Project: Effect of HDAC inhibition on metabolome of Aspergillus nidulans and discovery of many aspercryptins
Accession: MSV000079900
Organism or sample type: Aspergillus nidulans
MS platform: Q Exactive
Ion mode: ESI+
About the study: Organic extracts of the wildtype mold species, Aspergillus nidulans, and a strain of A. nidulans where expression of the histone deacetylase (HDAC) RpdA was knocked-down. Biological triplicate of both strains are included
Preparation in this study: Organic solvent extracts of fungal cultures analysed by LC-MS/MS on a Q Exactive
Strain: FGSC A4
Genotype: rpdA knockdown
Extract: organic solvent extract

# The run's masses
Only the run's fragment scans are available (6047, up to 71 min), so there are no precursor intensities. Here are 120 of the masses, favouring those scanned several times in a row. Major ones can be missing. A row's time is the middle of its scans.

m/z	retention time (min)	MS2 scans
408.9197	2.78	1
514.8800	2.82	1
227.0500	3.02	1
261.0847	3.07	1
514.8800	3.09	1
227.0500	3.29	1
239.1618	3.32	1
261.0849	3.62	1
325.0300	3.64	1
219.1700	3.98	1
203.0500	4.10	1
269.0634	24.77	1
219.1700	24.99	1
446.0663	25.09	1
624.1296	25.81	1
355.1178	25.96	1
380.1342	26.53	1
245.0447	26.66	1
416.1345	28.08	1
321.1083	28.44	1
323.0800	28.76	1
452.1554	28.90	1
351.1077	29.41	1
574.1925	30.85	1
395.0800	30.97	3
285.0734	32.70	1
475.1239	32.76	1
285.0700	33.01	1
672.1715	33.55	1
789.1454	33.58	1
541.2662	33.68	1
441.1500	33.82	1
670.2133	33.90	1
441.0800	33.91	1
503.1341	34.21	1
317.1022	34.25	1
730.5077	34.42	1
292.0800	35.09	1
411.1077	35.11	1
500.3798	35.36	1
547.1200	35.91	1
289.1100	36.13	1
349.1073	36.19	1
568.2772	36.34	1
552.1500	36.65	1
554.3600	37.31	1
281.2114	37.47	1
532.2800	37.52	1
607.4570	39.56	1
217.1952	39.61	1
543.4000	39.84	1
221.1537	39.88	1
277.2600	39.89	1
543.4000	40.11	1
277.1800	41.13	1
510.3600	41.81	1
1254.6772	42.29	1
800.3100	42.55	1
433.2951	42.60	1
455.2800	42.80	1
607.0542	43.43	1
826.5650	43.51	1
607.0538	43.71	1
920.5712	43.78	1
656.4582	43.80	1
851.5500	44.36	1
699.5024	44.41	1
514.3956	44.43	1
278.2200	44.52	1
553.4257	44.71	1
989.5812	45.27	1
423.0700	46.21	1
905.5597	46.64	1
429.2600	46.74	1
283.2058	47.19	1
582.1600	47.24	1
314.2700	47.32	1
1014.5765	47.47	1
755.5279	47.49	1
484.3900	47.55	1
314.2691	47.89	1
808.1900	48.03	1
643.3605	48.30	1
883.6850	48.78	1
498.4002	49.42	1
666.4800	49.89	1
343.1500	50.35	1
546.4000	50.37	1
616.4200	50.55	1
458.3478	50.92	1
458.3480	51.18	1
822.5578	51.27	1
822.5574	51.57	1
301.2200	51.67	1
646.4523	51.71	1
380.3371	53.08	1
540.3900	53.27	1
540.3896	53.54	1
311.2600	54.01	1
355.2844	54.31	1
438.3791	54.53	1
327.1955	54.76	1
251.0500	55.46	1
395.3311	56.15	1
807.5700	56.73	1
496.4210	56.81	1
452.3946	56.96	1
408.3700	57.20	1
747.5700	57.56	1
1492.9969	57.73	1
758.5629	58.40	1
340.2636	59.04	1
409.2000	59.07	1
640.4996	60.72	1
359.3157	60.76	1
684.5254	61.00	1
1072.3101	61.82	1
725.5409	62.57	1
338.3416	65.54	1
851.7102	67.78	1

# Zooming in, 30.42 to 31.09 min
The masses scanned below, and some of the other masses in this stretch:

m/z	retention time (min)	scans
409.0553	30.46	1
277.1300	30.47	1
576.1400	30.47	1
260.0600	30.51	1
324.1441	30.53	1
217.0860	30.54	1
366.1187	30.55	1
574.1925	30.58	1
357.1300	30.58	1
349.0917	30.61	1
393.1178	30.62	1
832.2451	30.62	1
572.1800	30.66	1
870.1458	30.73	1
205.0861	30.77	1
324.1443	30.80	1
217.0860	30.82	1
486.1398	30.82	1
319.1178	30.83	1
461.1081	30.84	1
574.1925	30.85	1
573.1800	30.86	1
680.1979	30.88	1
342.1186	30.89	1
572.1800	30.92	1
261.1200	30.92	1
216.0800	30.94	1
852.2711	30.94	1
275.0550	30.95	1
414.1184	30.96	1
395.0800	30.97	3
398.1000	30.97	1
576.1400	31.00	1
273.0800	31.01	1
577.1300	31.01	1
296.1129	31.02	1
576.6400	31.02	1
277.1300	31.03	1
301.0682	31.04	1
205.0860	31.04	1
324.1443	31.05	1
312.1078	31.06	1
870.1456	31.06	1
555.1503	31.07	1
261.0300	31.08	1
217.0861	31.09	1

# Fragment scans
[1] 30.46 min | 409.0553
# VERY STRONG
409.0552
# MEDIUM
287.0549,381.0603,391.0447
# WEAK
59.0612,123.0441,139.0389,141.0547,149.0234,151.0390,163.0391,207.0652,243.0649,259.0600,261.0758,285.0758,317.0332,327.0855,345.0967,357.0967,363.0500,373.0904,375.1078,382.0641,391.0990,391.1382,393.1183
Tentative composition C21H13O9+.

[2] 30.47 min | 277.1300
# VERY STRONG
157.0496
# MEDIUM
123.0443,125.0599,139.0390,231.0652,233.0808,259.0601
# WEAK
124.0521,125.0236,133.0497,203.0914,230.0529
Tentatively Triethyl citrate, CCOC(=O)CC(O)(CC(=O)OCC)C(=O)OCC or a related isomer (C12H20O7, [M+H]+). (p = 0.64).
Peak formulas, by exact mass: 123.0443 = C7H7O2+; 125.0599 = C7H9O2+ (C5H12O5 lost); 139.0390 = C7H7O3+; 157.0496 = C7H9O4+ (C5H12O3 lost); 203.0914 = C9H15O5+ (C3H6O2 lost)
Possible structures for C12H20O7 [M+H]+ (probability): 0.42 Triethyl citrate, CCOC(=O)CC(O)(CC(=O)OCC)C(=O)OCC; 0.58 something else

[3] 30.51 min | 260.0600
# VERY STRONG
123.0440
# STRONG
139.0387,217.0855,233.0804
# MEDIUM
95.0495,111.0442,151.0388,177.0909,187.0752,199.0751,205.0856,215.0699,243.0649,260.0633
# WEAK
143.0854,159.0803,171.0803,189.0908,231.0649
By mass alone: 111.0442 C6H7O2+, 95.0495 C6H7O+.

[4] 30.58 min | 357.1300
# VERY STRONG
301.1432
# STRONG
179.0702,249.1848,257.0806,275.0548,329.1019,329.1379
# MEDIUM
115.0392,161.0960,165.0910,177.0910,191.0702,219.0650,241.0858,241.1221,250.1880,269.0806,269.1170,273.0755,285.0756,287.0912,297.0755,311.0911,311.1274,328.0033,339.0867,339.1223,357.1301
Probably not a sample metabolite as such: calcium adduct ion, CaC12H26N2O6Na+. (p = 0.53)

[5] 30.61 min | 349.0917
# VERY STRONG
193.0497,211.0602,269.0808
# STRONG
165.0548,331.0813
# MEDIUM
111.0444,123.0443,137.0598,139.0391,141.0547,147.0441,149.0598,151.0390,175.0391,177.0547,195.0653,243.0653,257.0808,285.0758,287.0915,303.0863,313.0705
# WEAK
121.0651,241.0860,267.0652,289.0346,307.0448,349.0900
Ion C17H17O8+, likely [M+H]+ of C17H16O8; structure open. (p = 0.84).
Peak formulas, by exact mass: 111.0444 = C6H7O2+; 121.0651 = C8H9O+; 123.0443 = C7H7O2+; 137.0598 = C8H9O2+; 139.0391 = C7H7O3+; 141.0547 = C7H9O3+; 147.0441 = C9H7O2+; 149.0598 = C9H9O2+; 151.0390 = C8H7O3+ (C9H10O5 lost); 165.0548 = C9H9O3+ (C8H8O5 lost); 175.0391 = C10H7O3+ (C7H10O5 lost); 177.0547 = C10H9O3+ (C7H8O5 lost); 193.0497 = C10H9O4+ (C7H8O4 lost); 195.0653 = C10H11O4+ (C7H6O4 lost); 211.0602 = C10H11O5+ (C7H6O3 lost); 241.0860 = C15H13O3+ (C2H4O5 lost); 243.0653 = C14H11O4+ (C3H6O4 lost); 257.0808 = C15H13O4+ (C2H4O4 lost); 267.0652 = C16H11O4+; 269.0808 = C16H13O4+ (CH4O4 lost); 285.0758 = C16H13O5+ (CH2O2 + H2O lost); 287.0915 = C16H15O5+ (CH2O3 lost); 289.0346 = C14H9O7+ (C3H8O lost); 303.0863 = C16H15O6+ (CH2O2 lost); 307.0448 = C14H11O8+ (C3H6 lost); 331.0813 = C17H15O7+ (H2O lost); 349.0900 = C17H17O8+ precursor

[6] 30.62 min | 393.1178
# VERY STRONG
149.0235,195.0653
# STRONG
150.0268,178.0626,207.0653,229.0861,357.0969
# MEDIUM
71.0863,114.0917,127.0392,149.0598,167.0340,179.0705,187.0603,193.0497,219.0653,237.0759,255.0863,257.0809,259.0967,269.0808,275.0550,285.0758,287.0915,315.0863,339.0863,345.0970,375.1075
Probably not a sample metabolite as such: calcium adduct ion, CaC16H23N3O6+. (p = 0.68)

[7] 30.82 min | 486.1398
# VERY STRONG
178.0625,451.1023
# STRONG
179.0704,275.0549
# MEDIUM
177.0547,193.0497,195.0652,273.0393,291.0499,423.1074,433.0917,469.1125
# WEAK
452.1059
Ion C24H24NO10+, likely [M+NH4]+ of C24H20O10; structure open. (p = 1.00). Class: Benzodioxanes.
Peak formulas, by exact mass: 177.0547 = C10H9O3+; 178.0625 = C10H10O3+•; 179.0704 = C10H11O3+; 193.0497 = C10H9O4+; 195.0652 = C10H11O4+; 273.0393 = C14H9O6+; 291.0499 = C14H11O7+ (C10H13NO3 lost); 423.1074 = C23H19O8+ (CH5NO2 lost); 433.0917 = C24H17O8+ (2 H2O + NH3 lost); 451.1023 = C24H19O9+ (H2O + NH3 lost)

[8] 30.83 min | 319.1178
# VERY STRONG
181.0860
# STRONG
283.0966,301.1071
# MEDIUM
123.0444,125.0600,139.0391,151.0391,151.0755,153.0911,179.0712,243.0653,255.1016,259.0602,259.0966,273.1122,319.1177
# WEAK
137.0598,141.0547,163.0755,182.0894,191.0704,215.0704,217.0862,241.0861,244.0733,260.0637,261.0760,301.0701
Ion C17H19O6+, likely [M+H]+ of C17H18O6; structure open. (p = 0.97).
Peak formulas, by exact mass: 123.0444 = C7H7O2+ (C10H12O4 lost); 125.0600 = C7H9O2+ (C10H10O4 lost); 139.0391 = C7H7O3+ (C10H12O3 lost); 141.0547 = C7H9O3+ (C10H10O3 lost); 151.0391 = C8H7O3+ (C9H12O3 lost); 151.0755 = C9H11O2+ (C8H8O4 lost); 153.0911 = C9H13O2+ (C8H6O4 lost); 163.0755 = C10H11O2+ (C7H8O4 lost); 179.0712 = C10H11O3+ (C7H8O3 lost); 181.0860 = C10H13O3+ (C7H6O3 lost); 243.0653 = C14H11O4+ (C3H8O2 lost); 255.1016 = C16H15O3+ (CH2O2 + H2O lost); 259.0602 = C14H11O5+ (C3H8O lost); 259.0966 = C15H15O4+ (C2H4O2 lost); 273.1122 = C16H17O4+ (CH2O2 lost); 283.0966 = C17H15O4+ (2 H2O lost); 301.1071 = C17H17O5+ (H2O lost); 319.1177 = C17H19O6+ precursor
Possible structures for C17H18O6 [M+H]+ (probability): 0.41 Versispiroketal A, CC1=CC(=O)C2(O)CC(C)(O)C1C21Oc2cc(C)cc(O)c2O1; 0.59 something else

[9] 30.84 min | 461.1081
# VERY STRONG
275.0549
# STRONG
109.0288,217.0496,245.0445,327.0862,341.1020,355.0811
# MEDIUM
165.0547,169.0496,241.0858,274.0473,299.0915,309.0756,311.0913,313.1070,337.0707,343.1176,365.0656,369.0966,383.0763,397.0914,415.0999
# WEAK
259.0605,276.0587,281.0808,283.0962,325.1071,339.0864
Ion C22H21O11+, likely [M+H]+ of C22H20O11; structure open. (p = 0.84).
Peak formulas, by exact mass: 109.0288 = C6H5O2+; 165.0547 = C9H9O3+; 169.0496 = C8H9O4+; 217.0496 = C12H9O4+; 241.0858 = C15H13O3+; 245.0445 = C13H9O5+; 259.0605 = C14H11O5+; 275.0549 = C14H11O6+ (C8H10O5 lost); 281.0808 = C17H13O4+ (C5H8O7 lost); 299.0915 = C17H15O5+ (C5H6O6 lost); 313.1070 = C18H17O5+ (C4H4O6 lost); 325.1071 = C19H17O5+ (C3H4O6 lost); 327.0862 = C18H15O6+ (C4H6O5 lost); 337.0707 = C19H13O6+ (C3H8O5 lost); 339.0864 = C19H15O6+ (C3H6O5 lost); 341.1020 = C19H17O6+ (C3H4O5 lost); 343.1176 = C19H19O6+ (C3H2O5 lost); 355.0811 = C19H15O7+ (C3H6O4 lost); 365.0656 = C20H13O7+; 383.0763 = C20H15O8+ (C2H6O3 lost)

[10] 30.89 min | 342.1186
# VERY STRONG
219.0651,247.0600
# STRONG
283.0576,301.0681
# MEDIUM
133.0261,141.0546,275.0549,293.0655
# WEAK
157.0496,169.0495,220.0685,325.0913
Ion C15H20NO8+, likely [M+NH4]+ of C15H16O8; structure open. (p = 1.00).
Peak formulas, by exact mass: 141.0546 = C7H9O3+; 157.0496 = C7H9O4+ (C8H11NO4 lost); 219.0651 = C12H11O4+ (C3H9NO4 lost); 247.0600 = C13H11O5+

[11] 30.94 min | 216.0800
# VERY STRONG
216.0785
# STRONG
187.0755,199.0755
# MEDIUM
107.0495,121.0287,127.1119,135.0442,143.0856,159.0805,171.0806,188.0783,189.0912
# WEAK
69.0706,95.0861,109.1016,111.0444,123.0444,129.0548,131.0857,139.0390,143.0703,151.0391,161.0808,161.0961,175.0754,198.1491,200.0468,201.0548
By mass alone: 143.0856 C11H11+, 127.1119 C8H15O+, 123.0444 C7H7O2+, 111.0444 C6H7O2+, 109.1016 C8H13+, 107.0495 C7H7O+, 95.0861 C7H11+, 69.0706 C5H9+.

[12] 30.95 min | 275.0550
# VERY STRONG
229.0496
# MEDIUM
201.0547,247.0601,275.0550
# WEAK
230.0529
Composition C14H11O6+; not identified further. (p = 1.00).
Peak formulas, by exact mass: 201.0547 = C12H9O3+ (C2H2O3 lost); 229.0496 = C13H9O4+ (CH2O2 lost); 247.0601 = C13H11O5+ (CO lost); 275.0550 = C14H11O6+ precursor

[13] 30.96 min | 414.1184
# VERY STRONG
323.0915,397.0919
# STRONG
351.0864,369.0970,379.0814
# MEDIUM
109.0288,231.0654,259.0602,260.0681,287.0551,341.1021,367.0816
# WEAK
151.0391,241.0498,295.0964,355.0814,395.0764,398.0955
Ion C21H20NO8+, likely [M+NH4]+ of C21H16O8; structure open. (p = 0.95).
Peak formulas, by exact mass: 109.0288 = C6H5O2+; 151.0391 = C8H7O3+; 231.0654 = C13H11O4+ (C8H9NO4 lost); 259.0602 = C14H11O5+ (C7H9NO3 lost); 287.0551 = C15H11O6+ (C6H9NO2 lost); 323.0915 = C19H15O5+ (C2H5NO3 lost); 341.1021 = C19H17O6+ (C2H3NO2 lost); 351.0864 = C20H15O6+ (CH5NO2 lost); 367.0816 = C20H15O7+ (CH5NO lost); 369.0970 = C20H17O7+ (CH3NO lost); 379.0814 = C21H15O7+ (H2O + NH3 lost); 397.0919 = C21H17O8+ (NH3 lost)
Possible structures for C21H16O8 [M+NH4]+ (probability): 0.23 CC1=CC(=O)C2(O)C(=O)C3=C(O)C(=O)C4=C(Oc5cc(C)cc(O)c5O4)C3(C)C12; 0.16 CC1=CC(=O)C2(O)C(=O)C3=C(O)C(=O)C4=C(Oc5c(O)cc(C)cc5O4)C3(C)C12; 0.61 something else

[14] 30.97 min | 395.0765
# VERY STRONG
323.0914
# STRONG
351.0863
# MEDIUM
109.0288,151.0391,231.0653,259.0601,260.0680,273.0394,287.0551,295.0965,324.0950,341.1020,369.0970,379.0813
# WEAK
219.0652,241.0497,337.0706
Tentative composition C21H15O8+. (p = 0.58).
Peak formulas, by exact mass: 109.0288 = C6H5O2+; 151.0391 = C8H7O3+; 231.0653 = C13H11O4+ (C8H4O4 lost); 259.0601 = C14H11O5+ (C7H4O3 lost); 273.0394 = C14H9O6+ (C7H6O2 lost); 287.0551 = C15H11O6+ (C6H4O2 lost); 295.0965 = C18H15O4+ (C3O4 lost); 323.0914 = C19H15O5+ (C2O3 lost); 351.0863 = C20H15O6+ (CO2 lost)
Possible structures for C21H14O8 [M+H]+ (probability): 0.17 Prostalidin A, COc1c2c(cc3c(-c4cc5c(cc4O)OCO5)c4c(cc13)C(=O)OC4)OCO2; 0.83 something else

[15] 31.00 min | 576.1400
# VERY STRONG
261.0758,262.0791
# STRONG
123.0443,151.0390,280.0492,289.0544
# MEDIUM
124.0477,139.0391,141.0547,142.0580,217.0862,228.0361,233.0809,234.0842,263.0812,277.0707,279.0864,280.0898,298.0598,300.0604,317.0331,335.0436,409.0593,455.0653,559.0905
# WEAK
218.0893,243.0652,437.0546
By mass alone: 151.0390 C8H7O3+, 141.0547 C7H9O3+, 139.0391 C7H7O3+, 123.0443 C7H7O2+.

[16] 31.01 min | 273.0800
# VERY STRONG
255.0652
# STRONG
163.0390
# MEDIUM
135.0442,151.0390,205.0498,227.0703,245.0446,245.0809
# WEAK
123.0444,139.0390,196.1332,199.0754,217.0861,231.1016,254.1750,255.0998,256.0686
Probably not a sample metabolite as such: calcium adduct ion, CaC14H17O3+. (p = 0.57)

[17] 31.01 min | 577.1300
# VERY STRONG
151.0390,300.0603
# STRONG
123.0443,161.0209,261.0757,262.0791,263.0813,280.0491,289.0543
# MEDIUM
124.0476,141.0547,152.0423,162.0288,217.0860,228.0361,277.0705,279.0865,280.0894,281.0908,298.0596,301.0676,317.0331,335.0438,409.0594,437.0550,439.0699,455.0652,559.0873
Tentative composition C28H26NaO12+. Another ion of the same compound would help confirm this. (p = 0.58).
Peak formulas, by exact mass: 123.0443 = C7H7O2+; 141.0547 = C7H9O3+; 151.0390 = C8H7O3+; 161.0209 = C7H6NaO3+; 162.0288 = C7H7NaO3+•; 217.0860 = C13H13O3+; 261.0757 = C14H13O5+; 279.0865 = C14H15O6+; 289.0543 = C9H14NaO9+

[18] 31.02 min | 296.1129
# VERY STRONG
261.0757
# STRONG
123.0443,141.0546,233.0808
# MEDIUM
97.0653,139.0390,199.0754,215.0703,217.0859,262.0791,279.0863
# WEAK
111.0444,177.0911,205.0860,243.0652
Composition C14H18NO6+; not identified further. (p = 1.00).
Peak formulas, by exact mass: 97.0653 = C6H9O+ (C8H9NO5 lost); 123.0443 = C7H7O2+ (C7H11NO4 lost); 139.0390 = C7H7O3+ (C7H11NO3 lost); 141.0546 = C7H9O3+ (C7H9NO3 lost); 199.0754 = C13H11O2+; 215.0703 = C13H11O3+; 217.0859 = C13H13O3+ (CH5NO3 lost); 233.0808 = C13H13O4+ (CH5NO2 lost); 243.0652 = C14H11O4+ (2 H2O + NH3 lost); 261.0757 = C14H13O5+ (H2O + NH3 lost); 279.0863 = C14H15O6+ (NH3 lost)

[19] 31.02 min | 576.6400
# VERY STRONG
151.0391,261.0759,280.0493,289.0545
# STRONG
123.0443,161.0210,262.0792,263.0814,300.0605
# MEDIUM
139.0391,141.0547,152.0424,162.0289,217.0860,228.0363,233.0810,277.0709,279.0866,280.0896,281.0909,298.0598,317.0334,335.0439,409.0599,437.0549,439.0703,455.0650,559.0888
By mass alone: 141.0547 C7H9O3+, 139.0391 C7H7O3+, 123.0443 C7H7O2+.

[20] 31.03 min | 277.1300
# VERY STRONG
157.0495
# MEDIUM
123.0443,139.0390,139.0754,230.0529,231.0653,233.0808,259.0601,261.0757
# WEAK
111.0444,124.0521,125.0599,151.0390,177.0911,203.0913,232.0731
Tentatively Triethyl citrate, CCOC(=O)CC(O)(CC(=O)OCC)C(=O)OCC or a related isomer (C12H20O7, [M+H]+). (p = 0.64).
Peak formulas, by exact mass: 111.0444 = C6H7O2+ (C6H14O5 lost); 123.0443 = C7H7O2+; 139.0390 = C7H7O3+; 139.0754 = C8H11O2+ (C4H10O5 lost); 157.0495 = C7H9O4+ (C5H12O3 lost)
Possible structures for C12H20O7 [M+H]+ (probability): 0.41 Triethyl citrate, CCOC(=O)CC(O)(CC(=O)OCC)C(=O)OCC; 0.59 something else

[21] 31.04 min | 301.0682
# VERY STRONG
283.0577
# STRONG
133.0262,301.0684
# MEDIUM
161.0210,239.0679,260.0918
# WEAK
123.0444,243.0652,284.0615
Ion C14H14NaO6+, likely [M+Na]+ of C14H14O6; structure open. (p = 0.89).
Peak formulas, by exact mass: 133.0262 = C6H6NaO2+ (C8H8O4 lost); 161.0210 = C7H6NaO3+ (C7H8O3 lost); 239.0679 = C13H12NaO3+ (CH2O3 lost); 243.0652 = C14H11O4+; 283.0577 = C14H12NaO5+ (H2O lost); 301.0684 = C14H14NaO6+ precursor

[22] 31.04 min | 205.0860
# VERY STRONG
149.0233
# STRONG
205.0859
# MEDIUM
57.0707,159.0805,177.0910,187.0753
Composition C12H13O3+; not identified further. (p = 1.00).
Peak formulas, by exact mass: 57.0707 = C4H9+ (C8H4O3 lost); 149.0233 = C8H5O3+ (C4H8 lost); 159.0805 = C11H11O+ (CH2O2 lost); 177.0910 = C11H13O2+ (CO lost); 187.0753 = C12H11O2+ (H2O lost); 205.0859 = C12H13O3+ precursor

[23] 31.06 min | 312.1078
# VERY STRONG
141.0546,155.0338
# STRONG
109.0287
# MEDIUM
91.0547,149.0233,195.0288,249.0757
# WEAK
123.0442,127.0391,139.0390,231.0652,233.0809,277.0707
Ion C14H18NO7+, likely [M+NH4]+ of C14H14O7; structure open. (p = 0.99).
Peak formulas, by exact mass: 91.0547 = C7H7+; 109.0287 = C6H5O2+; 127.0391 = C6H7O3+ (C8H11NO4 lost); 141.0546 = C7H9O3+ (C7H9NO4 lost); 149.0233 = C8H5O3+ (C6H13NO4 lost); 155.0338 = C7H7O4+ (C7H11NO3 lost); 195.0288 = C9H7O5+ (C5H11NO2 lost); 233.0809 = C13H13O4+ (CH5NO3 lost); 249.0757 = C13H13O5+ (CH5NO2 lost)

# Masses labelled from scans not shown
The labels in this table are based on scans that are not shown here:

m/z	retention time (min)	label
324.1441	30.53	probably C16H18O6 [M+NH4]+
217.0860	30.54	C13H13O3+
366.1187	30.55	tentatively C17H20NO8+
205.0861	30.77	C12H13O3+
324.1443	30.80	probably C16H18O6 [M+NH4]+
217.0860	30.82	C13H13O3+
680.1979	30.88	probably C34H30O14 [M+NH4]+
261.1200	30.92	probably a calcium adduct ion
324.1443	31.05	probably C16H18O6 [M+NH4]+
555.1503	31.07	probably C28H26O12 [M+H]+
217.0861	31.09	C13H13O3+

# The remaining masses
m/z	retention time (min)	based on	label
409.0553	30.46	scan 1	tentatively C21H13O9+
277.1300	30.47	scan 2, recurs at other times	tentatively Triethyl citrate or an isomer, C12H20O7 [M+H]+, usually a lab contaminant (perhaps background, or a peak's tail)
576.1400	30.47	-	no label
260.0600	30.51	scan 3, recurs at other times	no label (perhaps background, or a peak's tail)
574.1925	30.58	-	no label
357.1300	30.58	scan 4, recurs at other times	probably a calcium adduct ion (perhaps background, or a peak's tail)
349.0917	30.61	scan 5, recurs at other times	probably C17H16O8 [M+H]+ (perhaps background, or a peak's tail)
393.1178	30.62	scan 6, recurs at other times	probably a calcium adduct ion (perhaps background, or a peak's tail)
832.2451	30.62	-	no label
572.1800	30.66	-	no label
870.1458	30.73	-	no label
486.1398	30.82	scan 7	probably C24H20O10 [M+NH4]+
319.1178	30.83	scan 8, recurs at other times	probably C17H18O6 [M+H]+ (perhaps background, or a peak's tail)
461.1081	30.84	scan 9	probably C22H20O11 [M+H]+
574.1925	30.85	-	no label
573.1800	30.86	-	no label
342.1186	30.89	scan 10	probably C15H16O8 [M+NH4]+
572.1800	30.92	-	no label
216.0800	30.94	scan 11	no label
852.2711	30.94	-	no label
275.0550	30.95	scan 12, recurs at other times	C14H11O6+ (perhaps background, or a peak's tail)
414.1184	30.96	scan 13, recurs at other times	probably C21H16O8 [M+NH4]+ (perhaps background, or a peak's tail)
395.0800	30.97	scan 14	tentatively C21H15O8+
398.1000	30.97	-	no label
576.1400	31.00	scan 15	no label
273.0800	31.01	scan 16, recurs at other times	probably a calcium adduct ion (perhaps background, or a peak's tail)
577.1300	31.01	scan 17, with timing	probably [M+Na]+ of the molecule that gives 555.1503 (C28H26O12)
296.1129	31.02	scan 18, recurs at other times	C14H18NO6+ (perhaps background, or a peak's tail)
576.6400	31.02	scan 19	no label
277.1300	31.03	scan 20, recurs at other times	tentatively Triethyl citrate or an isomer, C12H20O7 [M+H]+, usually a lab contaminant (perhaps background, or a peak's tail)
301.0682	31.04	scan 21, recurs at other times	probably C14H14O6 [M+Na]+ (perhaps background, or a peak's tail)
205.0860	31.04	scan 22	C12H13O3+
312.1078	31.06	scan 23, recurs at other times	probably C14H14O7 [M+NH4]+ (perhaps background, or a peak's tail)
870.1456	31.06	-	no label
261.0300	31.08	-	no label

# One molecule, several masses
- At 31.07 min, 2 masses probably come from one molecule, C28H26O12: 555.1503 [M+H]+ and 577.1300 [M+Na]+.